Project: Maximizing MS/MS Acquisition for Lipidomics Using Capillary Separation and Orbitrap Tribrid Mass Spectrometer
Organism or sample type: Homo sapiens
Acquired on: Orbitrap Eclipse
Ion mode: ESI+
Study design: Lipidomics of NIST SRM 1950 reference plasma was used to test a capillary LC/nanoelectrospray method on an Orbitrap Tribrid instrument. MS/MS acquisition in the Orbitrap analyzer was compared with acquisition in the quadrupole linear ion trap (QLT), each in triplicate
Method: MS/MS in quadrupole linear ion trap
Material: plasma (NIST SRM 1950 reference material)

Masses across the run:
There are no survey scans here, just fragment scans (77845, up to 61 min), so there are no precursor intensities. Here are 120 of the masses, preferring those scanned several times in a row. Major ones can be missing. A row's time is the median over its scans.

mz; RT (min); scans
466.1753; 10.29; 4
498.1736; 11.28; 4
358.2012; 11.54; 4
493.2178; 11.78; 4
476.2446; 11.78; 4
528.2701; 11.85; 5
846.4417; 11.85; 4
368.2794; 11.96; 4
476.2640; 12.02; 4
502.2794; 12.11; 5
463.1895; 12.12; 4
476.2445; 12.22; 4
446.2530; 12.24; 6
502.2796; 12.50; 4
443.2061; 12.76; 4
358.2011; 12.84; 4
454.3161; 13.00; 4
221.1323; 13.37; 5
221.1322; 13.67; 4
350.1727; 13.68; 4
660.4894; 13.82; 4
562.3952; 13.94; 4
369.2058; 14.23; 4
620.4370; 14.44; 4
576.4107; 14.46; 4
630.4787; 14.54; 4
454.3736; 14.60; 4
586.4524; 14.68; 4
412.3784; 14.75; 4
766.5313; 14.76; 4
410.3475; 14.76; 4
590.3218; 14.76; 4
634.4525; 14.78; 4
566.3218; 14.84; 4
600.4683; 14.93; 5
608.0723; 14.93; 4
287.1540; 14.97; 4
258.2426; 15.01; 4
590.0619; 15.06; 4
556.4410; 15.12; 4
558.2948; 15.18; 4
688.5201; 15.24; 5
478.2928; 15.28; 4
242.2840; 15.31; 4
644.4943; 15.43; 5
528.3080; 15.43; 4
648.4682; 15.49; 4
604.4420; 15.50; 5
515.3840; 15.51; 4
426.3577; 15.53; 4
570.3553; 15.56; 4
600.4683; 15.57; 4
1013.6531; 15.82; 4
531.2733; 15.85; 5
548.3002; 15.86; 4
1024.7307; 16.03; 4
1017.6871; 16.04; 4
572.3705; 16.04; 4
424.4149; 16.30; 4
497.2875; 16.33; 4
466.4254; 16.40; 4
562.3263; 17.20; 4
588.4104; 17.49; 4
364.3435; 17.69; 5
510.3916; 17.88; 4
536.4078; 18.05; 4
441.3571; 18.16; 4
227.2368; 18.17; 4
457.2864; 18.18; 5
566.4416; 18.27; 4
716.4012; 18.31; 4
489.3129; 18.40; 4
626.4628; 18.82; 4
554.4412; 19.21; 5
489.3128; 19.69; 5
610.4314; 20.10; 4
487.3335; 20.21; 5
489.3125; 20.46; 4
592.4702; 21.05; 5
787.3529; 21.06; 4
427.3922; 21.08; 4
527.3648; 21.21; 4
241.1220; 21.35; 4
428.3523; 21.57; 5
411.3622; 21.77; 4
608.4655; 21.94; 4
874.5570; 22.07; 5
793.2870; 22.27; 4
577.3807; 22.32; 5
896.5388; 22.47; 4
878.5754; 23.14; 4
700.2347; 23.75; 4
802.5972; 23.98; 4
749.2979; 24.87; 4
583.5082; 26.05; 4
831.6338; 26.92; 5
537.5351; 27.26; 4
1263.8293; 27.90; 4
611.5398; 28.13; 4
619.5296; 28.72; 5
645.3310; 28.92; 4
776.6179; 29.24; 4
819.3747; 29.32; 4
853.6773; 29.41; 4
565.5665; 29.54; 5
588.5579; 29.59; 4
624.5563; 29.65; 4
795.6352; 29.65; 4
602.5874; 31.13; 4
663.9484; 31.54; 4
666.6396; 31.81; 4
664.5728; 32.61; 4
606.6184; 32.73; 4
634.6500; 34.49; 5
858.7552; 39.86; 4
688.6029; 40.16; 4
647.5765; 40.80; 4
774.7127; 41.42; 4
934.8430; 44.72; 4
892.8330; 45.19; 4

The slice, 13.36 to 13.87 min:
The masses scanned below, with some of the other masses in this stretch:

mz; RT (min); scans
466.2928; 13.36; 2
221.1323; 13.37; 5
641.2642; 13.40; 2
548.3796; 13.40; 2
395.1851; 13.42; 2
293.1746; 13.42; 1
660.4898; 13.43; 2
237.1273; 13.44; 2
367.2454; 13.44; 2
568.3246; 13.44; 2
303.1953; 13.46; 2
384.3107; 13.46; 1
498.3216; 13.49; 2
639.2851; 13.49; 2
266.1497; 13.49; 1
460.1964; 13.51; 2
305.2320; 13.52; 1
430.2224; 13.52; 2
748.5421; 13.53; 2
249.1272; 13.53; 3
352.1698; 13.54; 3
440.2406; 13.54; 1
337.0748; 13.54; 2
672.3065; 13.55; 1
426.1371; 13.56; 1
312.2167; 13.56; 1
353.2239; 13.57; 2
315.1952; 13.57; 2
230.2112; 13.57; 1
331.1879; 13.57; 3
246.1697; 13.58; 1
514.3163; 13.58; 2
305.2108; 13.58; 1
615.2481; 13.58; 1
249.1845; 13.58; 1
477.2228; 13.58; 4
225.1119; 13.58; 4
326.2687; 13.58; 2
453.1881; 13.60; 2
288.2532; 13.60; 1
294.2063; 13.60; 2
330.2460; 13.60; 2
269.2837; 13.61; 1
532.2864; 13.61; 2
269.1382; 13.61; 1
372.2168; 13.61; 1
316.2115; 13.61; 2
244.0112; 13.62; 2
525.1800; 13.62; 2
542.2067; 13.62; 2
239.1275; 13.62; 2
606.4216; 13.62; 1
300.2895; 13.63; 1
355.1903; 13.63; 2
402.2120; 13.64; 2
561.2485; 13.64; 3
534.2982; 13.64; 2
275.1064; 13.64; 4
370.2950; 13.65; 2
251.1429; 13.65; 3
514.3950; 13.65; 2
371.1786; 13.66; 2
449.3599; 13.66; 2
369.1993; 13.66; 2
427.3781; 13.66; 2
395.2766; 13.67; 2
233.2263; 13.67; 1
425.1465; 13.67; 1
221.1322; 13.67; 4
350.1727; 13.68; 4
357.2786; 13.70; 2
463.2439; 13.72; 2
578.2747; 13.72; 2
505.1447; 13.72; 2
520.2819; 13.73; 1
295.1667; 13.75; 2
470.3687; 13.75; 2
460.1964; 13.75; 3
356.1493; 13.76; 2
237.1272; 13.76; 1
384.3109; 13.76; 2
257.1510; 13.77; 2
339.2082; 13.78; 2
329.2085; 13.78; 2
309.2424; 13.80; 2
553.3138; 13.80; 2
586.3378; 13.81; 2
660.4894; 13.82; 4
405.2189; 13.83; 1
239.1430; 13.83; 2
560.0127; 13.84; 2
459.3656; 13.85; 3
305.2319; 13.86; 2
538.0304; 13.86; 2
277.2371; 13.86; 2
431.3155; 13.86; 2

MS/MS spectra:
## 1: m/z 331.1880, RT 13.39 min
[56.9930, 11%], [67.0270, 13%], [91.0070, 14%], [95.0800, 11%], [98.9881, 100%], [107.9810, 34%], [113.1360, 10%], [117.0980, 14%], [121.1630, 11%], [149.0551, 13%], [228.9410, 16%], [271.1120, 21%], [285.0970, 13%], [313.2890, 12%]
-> Best ion formula, uncertain: C18H28NaO4+.

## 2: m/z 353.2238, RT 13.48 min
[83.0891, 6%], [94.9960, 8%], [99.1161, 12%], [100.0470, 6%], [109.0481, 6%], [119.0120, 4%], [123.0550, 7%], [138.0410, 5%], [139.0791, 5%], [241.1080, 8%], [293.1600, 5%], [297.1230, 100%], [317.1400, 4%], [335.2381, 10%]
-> No formula scored well. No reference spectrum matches.

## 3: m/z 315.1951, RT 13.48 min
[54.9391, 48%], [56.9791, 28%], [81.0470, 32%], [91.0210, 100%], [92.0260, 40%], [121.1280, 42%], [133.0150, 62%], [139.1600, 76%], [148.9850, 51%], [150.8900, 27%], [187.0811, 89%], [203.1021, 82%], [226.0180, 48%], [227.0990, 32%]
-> No formula scored well. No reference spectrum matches.

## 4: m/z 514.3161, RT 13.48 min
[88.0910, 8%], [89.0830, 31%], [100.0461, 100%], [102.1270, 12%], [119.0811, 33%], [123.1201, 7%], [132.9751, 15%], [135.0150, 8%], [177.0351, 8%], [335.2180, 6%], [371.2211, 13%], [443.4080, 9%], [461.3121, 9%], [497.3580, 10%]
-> Best ion formula, uncertain: C30H44NO6+. This scan alone may not settle the call. Some main peaks are unassigned, so the spectrum may be mixed.

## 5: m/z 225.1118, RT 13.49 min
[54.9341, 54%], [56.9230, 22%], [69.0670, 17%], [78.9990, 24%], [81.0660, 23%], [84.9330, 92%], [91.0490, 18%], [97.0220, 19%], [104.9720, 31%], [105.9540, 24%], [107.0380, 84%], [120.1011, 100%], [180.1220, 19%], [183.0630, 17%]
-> Composition C12H17O4+; not identified further. This scan alone may not settle the call. Some main peaks are unassigned, so the spectrum may be mixed.

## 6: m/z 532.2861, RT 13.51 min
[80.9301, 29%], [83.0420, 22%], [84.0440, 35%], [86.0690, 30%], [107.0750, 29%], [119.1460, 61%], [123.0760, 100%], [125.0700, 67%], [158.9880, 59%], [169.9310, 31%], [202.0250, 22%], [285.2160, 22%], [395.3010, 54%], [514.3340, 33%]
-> No formula scored well. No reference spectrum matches.

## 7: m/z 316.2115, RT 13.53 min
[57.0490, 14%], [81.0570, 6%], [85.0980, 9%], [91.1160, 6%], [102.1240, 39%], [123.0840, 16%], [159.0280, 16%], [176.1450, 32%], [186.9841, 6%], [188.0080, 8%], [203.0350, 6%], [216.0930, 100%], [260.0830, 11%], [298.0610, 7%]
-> Best ion formula, uncertain: C16H30NO5+. This scan alone may not settle the call. Some main peaks are unassigned, so the spectrum may be mixed.

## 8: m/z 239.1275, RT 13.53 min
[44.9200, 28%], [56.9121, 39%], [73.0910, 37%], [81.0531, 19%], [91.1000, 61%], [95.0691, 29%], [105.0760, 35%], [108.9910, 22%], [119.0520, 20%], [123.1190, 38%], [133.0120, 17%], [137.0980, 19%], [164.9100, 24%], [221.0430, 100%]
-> No formula scored well. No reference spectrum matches.

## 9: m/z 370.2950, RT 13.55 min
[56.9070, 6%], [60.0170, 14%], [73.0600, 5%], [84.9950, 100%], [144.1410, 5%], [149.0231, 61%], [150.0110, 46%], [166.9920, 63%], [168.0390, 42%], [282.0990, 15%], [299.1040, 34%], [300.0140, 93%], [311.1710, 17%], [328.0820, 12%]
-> Best ion formula, uncertain: C21H40NO4+. Some main peaks are unassigned, so the spectrum may be mixed.

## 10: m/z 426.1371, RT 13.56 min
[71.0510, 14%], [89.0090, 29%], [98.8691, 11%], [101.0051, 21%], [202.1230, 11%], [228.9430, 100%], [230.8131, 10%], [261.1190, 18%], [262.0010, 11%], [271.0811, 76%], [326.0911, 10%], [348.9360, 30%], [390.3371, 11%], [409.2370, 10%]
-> No formula scored well. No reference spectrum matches.

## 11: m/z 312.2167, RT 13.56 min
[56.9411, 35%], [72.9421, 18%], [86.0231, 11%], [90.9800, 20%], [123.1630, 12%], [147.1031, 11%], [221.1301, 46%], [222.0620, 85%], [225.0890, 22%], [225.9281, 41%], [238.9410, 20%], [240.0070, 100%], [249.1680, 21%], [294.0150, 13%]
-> Best ion formula, uncertain: C17H30NO4+. Another ion of the same compound would help confirm this. Some main peaks are unassigned, so the spectrum may be mixed.

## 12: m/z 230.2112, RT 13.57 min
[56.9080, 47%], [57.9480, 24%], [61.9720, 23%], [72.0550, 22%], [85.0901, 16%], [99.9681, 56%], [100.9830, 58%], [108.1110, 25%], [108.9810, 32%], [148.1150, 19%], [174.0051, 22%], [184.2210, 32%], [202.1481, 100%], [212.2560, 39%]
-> Best ion formula, uncertain: C13H28NO2+. Some main peaks are unassigned, so the spectrum may be mixed.

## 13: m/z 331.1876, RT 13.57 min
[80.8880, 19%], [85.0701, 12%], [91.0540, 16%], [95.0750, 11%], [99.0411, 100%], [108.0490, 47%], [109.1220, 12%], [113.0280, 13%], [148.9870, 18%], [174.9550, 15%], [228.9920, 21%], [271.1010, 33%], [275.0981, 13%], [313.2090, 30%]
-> Best ion formula, uncertain: C18H28NaO4+.

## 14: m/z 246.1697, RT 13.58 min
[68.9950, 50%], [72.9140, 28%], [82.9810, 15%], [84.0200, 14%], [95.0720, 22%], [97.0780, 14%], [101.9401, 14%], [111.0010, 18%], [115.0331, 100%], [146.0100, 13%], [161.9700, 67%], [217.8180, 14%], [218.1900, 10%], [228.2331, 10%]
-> Best ion formula, uncertain: C12H24NO4+. This scan alone may not settle the call. Some main peaks are unassigned, so the spectrum may be mixed.

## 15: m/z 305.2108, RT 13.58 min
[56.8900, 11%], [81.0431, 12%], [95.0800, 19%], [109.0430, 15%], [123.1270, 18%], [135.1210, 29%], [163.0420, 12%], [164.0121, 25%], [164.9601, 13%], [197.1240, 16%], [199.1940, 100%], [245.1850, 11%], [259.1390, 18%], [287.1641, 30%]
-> No formula scored well. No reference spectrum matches.

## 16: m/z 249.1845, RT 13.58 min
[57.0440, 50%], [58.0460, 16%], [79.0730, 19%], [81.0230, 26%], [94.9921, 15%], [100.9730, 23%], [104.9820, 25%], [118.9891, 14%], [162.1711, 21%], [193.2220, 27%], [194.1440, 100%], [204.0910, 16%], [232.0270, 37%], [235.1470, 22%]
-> No formula scored well. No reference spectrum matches.

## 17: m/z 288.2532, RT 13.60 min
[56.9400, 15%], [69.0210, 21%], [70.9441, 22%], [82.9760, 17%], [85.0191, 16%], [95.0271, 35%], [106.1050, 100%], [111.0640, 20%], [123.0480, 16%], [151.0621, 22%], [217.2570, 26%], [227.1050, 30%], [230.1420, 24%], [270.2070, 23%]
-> Best ion formula, uncertain: C16H34NO3+. Some main peaks are unassigned, so the spectrum may be mixed.

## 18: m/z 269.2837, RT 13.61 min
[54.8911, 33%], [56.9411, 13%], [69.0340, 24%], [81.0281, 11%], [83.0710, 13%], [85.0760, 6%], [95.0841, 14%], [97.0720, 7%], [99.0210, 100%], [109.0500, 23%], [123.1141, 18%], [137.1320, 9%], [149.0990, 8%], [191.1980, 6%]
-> No formula scored well. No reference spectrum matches.

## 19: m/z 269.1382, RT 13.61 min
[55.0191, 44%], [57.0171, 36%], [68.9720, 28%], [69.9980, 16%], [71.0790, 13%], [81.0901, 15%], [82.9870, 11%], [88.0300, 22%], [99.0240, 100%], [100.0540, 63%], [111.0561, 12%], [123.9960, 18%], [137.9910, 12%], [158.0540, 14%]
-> Best ion formula, uncertain: C14H21O5+. Another ion of the same compound would help confirm this. Some main peaks are unassigned, so the spectrum may be mixed.

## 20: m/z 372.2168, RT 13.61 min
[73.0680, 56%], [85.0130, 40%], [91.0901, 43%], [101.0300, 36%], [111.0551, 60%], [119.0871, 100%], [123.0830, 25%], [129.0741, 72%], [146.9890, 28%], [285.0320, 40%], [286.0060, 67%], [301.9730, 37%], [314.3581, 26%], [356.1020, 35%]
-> No formula scored well. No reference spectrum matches.

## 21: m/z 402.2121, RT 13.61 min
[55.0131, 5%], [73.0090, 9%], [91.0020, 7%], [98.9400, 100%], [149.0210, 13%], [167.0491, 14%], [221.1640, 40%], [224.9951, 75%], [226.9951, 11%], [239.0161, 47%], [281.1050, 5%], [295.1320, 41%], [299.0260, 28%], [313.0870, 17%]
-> Reads as siloxane background ion. This scan alone may not settle the call.

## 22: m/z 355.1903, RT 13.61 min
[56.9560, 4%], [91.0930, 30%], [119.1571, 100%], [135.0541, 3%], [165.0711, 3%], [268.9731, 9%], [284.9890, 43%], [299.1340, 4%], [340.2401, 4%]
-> Reads as siloxane background ion. This scan alone may not settle the call.

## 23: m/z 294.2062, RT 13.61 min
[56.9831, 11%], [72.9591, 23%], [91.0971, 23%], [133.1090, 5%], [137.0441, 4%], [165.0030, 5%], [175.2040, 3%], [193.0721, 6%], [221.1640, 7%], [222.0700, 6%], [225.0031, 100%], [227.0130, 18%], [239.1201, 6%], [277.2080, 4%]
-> Best ion formula, uncertain: C17H28NO3+. Some main peaks are unassigned, so the spectrum may be mixed.

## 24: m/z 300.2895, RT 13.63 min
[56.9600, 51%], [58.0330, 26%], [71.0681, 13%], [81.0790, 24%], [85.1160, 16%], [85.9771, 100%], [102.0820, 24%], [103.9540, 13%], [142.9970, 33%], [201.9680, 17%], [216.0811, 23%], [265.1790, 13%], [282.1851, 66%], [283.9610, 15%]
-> Best ion formula, uncertain: C18H38NO2+. Some main peaks are unassigned, so the spectrum may be mixed.

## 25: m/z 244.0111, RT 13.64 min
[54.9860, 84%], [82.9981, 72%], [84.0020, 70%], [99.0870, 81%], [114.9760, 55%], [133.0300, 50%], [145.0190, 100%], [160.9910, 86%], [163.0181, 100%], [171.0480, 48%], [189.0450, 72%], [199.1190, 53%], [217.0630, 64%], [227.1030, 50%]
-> No formula scored well. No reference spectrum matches.

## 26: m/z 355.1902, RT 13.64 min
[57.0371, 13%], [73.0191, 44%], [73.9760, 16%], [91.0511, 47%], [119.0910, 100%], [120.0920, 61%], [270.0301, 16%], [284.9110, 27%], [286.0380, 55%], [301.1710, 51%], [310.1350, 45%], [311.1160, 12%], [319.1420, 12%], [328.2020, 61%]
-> Reads as siloxane background ion. This scan alone may not settle the call.

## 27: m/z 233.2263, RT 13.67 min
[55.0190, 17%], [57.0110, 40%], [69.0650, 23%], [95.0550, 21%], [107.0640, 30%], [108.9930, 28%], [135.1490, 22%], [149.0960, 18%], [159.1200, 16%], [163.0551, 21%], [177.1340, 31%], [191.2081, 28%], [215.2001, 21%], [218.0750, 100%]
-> No formula scored well. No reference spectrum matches.

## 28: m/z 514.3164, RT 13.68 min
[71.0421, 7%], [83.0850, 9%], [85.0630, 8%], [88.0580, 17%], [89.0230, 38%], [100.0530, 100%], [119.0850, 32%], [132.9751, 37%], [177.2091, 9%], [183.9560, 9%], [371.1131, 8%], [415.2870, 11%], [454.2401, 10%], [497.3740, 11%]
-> No formula scored well. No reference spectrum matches.

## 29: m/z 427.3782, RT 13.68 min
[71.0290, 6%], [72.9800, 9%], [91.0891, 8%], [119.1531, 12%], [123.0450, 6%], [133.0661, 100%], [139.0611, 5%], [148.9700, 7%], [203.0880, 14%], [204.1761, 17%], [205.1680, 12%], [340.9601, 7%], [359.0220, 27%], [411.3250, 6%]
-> Composition C26H51O4+; not identified further. This scan alone may not settle the call.

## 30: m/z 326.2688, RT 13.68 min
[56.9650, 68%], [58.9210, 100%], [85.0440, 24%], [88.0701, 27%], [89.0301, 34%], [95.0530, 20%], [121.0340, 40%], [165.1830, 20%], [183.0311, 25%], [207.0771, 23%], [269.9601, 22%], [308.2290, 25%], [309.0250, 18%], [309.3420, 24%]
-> Best ion formula, uncertain: C19H36NO3+. Some main peaks are unassigned, so the spectrum may be mixed.

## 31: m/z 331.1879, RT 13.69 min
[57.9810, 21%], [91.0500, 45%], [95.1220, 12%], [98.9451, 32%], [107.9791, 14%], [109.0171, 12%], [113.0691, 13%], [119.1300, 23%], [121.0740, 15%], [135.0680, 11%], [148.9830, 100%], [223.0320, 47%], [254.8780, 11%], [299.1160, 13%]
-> Best ion formula, uncertain: C18H28NaO4+. This scan alone may not settle the call. Some main peaks are unassigned, so the spectrum may be mixed.

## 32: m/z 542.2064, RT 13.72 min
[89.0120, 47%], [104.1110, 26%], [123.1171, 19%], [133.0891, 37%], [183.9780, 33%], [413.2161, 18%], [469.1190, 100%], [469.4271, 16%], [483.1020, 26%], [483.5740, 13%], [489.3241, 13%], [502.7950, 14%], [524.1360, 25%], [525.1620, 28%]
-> No formula scored well. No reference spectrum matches.

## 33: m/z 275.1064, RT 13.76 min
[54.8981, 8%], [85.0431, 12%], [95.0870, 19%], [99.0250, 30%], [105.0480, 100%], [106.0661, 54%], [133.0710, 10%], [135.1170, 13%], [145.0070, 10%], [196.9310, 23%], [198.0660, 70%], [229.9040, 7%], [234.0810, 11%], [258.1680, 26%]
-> Composition C19H15O2+; not identified further. This scan alone may not settle the call. Some main peaks are unassigned, so the spectrum may be mixed.

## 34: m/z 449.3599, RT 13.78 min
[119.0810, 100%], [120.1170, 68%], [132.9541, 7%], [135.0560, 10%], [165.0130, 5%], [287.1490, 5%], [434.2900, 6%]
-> Composition C26H50NaO4+; not identified further. Another ion of the same compound would help confirm this. Some main peaks are unassigned, so the spectrum may be mixed.

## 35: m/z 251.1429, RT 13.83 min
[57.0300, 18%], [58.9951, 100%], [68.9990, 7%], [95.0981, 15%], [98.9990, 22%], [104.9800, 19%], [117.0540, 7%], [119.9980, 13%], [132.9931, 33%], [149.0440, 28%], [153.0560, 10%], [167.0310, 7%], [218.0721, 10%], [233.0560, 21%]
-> No formula scored well. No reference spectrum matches.

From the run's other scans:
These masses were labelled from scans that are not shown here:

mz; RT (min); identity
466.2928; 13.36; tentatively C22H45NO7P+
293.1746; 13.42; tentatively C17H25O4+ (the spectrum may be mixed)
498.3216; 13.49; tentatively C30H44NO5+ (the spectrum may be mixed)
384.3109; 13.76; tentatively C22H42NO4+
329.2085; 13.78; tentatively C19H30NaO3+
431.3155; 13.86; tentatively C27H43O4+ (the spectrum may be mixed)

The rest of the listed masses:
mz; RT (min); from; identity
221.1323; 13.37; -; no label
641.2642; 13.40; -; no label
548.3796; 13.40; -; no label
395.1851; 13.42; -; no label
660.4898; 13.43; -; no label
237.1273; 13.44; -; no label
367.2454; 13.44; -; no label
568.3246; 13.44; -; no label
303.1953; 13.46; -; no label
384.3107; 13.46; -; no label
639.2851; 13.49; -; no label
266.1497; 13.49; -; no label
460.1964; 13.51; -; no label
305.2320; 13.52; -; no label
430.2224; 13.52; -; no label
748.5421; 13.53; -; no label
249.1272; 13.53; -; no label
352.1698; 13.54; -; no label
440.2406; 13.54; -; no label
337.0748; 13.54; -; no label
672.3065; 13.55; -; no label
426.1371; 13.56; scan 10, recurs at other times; no label (perhaps background, or a peak's tail)
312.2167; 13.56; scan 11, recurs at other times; tentatively C17H30NO4+ (the spectrum may be mixed) (perhaps background, or a peak's tail)
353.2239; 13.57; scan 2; no label
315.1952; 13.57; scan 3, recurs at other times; no label (perhaps background, or a peak's tail)
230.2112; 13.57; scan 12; tentatively C13H28NO2+ (the spectrum may be mixed)
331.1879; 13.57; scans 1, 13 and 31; tentatively C18H28NaO4+
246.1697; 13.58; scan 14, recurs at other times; tentatively C12H24NO4+ (the spectrum may be mixed) (perhaps background, or a peak's tail)
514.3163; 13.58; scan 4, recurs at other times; tentatively C30H44NO6+ (the spectrum may be mixed) (perhaps background, or a peak's tail)
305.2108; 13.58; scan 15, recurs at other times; no label (perhaps background, or a peak's tail)
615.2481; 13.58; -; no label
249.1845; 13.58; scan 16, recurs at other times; no label (perhaps background, or a peak's tail)
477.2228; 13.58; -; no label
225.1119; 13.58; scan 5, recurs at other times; probably C12H17O4+ (the spectrum may be mixed) (perhaps background, or a peak's tail)
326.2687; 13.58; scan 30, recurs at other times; tentatively C19H36NO3+ (the spectrum may be mixed) (perhaps background, or a peak's tail)
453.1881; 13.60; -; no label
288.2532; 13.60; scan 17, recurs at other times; tentatively C16H34NO3+ (the spectrum may be mixed) (perhaps background, or a peak's tail)
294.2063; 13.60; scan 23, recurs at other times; tentatively C17H28NO3+ (the spectrum may be mixed) (perhaps background, or a peak's tail)
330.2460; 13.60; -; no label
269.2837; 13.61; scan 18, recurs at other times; no label (perhaps background, or a peak's tail)
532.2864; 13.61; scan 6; no label
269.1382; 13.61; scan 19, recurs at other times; tentatively C14H21O5+ (the spectrum may be mixed) (perhaps background, or a peak's tail)
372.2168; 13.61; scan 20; no label
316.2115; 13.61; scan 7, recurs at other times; tentatively C16H30NO5+ (the spectrum may be mixed) (perhaps background, or a peak's tail)
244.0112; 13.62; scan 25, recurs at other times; no label (perhaps background, or a peak's tail)
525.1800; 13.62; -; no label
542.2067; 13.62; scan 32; no label
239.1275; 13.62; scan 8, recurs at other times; no label (perhaps background, or a peak's tail)
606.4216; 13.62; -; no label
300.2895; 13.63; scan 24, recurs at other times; tentatively C18H38NO2+ (the spectrum may be mixed) (perhaps background, or a peak's tail)
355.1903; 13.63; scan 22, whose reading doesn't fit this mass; no label
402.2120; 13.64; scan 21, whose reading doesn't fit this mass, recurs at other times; no label (perhaps background, or a peak's tail)
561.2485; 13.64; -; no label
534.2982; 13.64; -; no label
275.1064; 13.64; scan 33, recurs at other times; probably C19H15O2+ (the spectrum may be mixed) (perhaps background, or a peak's tail)
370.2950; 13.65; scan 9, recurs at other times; tentatively C21H40NO4+ (the spectrum may be mixed) (perhaps background, or a peak's tail)
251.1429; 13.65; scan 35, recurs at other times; no label (perhaps background, or a peak's tail)
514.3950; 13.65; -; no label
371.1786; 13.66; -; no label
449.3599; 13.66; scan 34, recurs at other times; probably C26H50NaO4+ (the spectrum may be mixed) (perhaps background, or a peak's tail)
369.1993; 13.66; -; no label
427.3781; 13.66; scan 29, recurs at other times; probably C26H51O4+ (perhaps background, or a peak's tail)
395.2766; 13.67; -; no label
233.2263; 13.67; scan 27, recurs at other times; no label (perhaps background, or a peak's tail)
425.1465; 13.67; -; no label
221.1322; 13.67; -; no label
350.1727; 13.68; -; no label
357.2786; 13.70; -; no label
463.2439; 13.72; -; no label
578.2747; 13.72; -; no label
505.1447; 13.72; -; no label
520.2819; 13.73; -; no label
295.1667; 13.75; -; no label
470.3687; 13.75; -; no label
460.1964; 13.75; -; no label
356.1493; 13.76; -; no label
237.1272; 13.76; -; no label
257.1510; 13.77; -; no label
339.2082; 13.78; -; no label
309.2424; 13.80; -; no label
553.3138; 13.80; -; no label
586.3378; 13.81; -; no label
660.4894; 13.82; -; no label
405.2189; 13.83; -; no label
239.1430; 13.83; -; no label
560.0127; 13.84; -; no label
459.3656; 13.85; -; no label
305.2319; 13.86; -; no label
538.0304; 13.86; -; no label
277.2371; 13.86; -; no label